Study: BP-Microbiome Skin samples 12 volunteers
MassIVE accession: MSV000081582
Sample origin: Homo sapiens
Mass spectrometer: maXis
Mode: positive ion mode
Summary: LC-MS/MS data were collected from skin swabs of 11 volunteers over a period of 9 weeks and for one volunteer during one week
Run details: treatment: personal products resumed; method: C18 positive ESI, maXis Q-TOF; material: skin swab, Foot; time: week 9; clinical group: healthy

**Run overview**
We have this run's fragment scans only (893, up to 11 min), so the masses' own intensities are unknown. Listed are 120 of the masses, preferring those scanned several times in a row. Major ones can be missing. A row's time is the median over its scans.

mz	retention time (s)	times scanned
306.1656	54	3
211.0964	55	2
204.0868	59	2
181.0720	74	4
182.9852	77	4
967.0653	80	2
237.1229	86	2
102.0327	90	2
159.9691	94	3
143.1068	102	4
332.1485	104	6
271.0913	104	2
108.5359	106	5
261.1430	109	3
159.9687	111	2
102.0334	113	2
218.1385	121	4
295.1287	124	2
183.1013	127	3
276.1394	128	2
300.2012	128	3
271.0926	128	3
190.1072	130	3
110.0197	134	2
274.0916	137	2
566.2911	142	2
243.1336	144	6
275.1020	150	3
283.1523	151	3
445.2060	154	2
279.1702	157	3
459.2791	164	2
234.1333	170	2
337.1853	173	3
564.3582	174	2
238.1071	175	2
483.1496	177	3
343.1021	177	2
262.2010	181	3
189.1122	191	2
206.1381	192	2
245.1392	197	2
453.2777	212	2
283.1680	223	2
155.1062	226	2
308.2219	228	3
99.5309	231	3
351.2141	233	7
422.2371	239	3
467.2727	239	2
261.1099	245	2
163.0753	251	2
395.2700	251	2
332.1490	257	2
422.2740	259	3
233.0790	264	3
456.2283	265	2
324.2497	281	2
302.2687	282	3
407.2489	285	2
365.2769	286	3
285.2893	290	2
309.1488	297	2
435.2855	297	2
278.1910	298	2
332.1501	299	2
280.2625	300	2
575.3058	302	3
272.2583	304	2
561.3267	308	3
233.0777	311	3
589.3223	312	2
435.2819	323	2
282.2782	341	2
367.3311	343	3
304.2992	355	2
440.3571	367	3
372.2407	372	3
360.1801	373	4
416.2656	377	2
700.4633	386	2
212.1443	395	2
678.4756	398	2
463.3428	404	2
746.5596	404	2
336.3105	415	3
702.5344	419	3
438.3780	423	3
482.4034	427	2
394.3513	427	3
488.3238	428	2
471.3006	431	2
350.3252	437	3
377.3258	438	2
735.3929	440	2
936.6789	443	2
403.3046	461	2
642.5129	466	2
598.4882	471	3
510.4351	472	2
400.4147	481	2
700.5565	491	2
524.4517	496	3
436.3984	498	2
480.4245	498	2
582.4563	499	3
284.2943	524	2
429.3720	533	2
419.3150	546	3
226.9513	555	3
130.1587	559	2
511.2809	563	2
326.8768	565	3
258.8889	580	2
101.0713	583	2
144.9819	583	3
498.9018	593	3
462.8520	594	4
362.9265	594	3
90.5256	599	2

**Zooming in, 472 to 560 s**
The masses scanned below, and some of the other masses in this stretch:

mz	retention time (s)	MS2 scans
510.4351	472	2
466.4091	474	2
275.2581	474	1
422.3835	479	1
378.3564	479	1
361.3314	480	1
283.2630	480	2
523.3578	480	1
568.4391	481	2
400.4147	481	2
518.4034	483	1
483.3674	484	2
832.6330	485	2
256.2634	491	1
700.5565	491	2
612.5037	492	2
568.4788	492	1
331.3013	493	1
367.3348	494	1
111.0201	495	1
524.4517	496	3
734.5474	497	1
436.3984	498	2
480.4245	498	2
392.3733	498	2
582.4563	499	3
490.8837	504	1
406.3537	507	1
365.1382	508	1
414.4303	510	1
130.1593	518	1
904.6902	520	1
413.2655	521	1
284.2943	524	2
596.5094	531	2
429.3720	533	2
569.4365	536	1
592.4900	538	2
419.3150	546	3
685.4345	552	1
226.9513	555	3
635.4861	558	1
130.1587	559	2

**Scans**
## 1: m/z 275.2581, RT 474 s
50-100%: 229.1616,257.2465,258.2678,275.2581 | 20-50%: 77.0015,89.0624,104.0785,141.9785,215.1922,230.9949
Tentative composition C16H35O3+. This scan alone may not settle the call. Much of the strong signal is not assigned to this ion.

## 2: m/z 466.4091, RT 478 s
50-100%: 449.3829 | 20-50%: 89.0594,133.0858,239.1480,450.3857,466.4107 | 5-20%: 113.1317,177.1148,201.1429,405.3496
Tentative composition C25H56NO6+. This ion alone may not settle the call. Estimated probability 0.80.
Peaks:
m/z 113.1317 C8H17+
m/z 239.1480 C10H23O6+
m/z 449.3829 C25H53O6+ loss of NH3
m/z 466.4107 C25H56NO6+ precursor

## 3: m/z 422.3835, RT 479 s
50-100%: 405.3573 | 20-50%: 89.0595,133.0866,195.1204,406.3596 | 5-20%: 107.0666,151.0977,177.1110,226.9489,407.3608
Tentative composition C23H52NO5+. Estimated probability 0.58.
Possible structures for C23H48O5 [M+NH4]+ (probability):
2-[2-[2-(2-pentadecoxyethoxy)ethoxy]ethoxy]ethanol, CCCCCCCCCCCCCCCOCCOCCOCCOCCO (38%)
none of these (62%)
Peaks:
m/z 151.0977 C6H15O4+
m/z 405.3573 C23H49O5+ loss of NH3

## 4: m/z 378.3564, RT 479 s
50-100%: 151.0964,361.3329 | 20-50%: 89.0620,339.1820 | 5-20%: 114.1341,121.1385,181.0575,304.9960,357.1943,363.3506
Tentative composition C21H48NO4+. This scan alone may not settle the call. Much of the strong signal is not assigned to this ion.

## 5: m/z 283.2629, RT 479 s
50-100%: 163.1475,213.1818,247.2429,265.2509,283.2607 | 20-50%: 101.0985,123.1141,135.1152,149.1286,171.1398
Ion formula C18H35O2+; adduct and structure open. Much of the strong signal is not assigned to this ion.

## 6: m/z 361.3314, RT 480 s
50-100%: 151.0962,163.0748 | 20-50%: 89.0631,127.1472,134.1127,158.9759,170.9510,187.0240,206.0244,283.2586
Tentative composition C21H45O4+. This scan alone may not settle the call. Much of the strong signal is not assigned to this ion.

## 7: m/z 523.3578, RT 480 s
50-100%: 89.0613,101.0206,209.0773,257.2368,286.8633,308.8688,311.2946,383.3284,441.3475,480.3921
Tentative composition C28H52NaO7+. This ion alone may not settle the call.

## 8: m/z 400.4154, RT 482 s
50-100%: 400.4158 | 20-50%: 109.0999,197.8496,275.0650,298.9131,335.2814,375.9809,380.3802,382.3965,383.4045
Tentative composition C25H54NO2+. This scan alone may not settle the call. Much of the strong signal is not assigned to this ion.

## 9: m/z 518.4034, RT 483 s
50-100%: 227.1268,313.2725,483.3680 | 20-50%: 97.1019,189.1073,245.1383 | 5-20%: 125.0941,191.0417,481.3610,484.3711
Tentative composition C28H56NO7+.
Peaks:
m/z 97.1019 C7H13+
m/z 227.1268 C12H19O4+
m/z 245.1383 C12H21O5+
m/z 313.2725 C19H37O3+
m/z 483.3680 C28H51O6+ loss of H2O + NH3

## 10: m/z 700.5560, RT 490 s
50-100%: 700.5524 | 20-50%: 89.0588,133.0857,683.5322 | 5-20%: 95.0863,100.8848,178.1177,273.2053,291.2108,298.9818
Tentative composition C36H78NO11+. This scan alone may not settle the call.

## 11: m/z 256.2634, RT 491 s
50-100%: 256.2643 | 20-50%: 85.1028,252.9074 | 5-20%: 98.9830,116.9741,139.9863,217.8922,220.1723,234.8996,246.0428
Tentative composition C16H34NO+. This scan alone may not settle the call. Much of the strong signal is not assigned to this ion.

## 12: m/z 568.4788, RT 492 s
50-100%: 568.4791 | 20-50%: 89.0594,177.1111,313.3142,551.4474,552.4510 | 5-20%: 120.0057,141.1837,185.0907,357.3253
Ion formula C30H66NO8+; adduct and structure open. This scan alone may not settle the call.

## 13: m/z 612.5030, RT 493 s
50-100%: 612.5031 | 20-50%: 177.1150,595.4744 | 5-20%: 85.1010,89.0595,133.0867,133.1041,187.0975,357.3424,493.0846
Tentative composition C32H70NO9+. This scan alone may not settle the call.

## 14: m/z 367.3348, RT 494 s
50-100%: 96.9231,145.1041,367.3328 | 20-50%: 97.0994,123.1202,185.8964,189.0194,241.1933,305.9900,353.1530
Tentative composition C27H43+. This scan alone may not settle the call. Much of the strong signal is not assigned to this ion.

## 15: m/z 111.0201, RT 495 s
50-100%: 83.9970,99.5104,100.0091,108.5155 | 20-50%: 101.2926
Tentative composition C2H8O3P+. This scan alone may not settle the call. Much of the strong signal is not assigned to this ion.

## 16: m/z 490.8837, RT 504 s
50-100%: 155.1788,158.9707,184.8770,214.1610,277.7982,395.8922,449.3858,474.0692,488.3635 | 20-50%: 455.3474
By mass alone: 155.1788 C11H23+. Formula: undetermined. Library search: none.

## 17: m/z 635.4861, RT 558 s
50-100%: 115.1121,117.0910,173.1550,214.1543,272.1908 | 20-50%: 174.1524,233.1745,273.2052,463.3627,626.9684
By mass alone: 173.1550 C10H21O2+. Formula: undetermined. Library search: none.

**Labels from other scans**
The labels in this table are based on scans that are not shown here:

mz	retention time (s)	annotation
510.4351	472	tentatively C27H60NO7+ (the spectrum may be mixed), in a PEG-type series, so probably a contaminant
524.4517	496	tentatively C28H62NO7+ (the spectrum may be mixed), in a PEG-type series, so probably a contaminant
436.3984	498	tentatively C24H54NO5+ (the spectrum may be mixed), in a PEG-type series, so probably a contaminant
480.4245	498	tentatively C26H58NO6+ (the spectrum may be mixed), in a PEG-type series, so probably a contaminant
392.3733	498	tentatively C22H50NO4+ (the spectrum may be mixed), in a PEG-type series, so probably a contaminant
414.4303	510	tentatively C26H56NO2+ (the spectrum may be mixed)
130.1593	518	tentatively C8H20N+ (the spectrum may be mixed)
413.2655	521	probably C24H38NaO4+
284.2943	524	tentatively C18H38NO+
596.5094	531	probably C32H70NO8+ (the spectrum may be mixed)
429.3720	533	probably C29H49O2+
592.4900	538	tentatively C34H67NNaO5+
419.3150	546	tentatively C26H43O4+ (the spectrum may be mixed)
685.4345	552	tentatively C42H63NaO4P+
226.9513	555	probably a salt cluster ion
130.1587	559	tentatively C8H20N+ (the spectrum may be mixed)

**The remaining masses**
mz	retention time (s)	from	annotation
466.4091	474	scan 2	tentatively C25H56NO6+, in a PEG-type series, so probably a contaminant
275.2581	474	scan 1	tentatively C16H35O3+ (the spectrum may be mixed)
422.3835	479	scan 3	tentatively C23H52NO5+, in a PEG-type series, so probably a contaminant
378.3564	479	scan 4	tentatively C21H48NO4+ (the spectrum may be mixed), in a PEG-type series, so probably a contaminant
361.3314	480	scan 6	tentatively C21H45O4+ (the spectrum may be mixed)
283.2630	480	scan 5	probably C18H35O2+ (the spectrum may be mixed)
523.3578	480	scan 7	tentatively C28H52NaO7+
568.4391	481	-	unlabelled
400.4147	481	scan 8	tentatively C25H54NO2+ (the spectrum may be mixed)
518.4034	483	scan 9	tentatively C28H56NO7+
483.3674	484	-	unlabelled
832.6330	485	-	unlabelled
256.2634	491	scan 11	tentatively C16H34NO+ (the spectrum may be mixed)
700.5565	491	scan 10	tentatively C36H78NO11+
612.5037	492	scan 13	tentatively C32H70NO9+, in a PEG-type series, so probably a contaminant
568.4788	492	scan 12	probably C30H66NO8+, in a PEG-type series, so probably a contaminant
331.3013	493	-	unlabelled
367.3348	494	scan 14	tentatively C27H43+ (the spectrum may be mixed)
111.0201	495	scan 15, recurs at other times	tentatively C2H8O3P+ (the spectrum may be mixed) (perhaps background, or a peak's tail)
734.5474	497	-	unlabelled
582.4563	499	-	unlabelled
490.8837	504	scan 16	unlabelled
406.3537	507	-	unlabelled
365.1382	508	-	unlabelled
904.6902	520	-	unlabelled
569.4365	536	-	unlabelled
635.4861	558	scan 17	unlabelled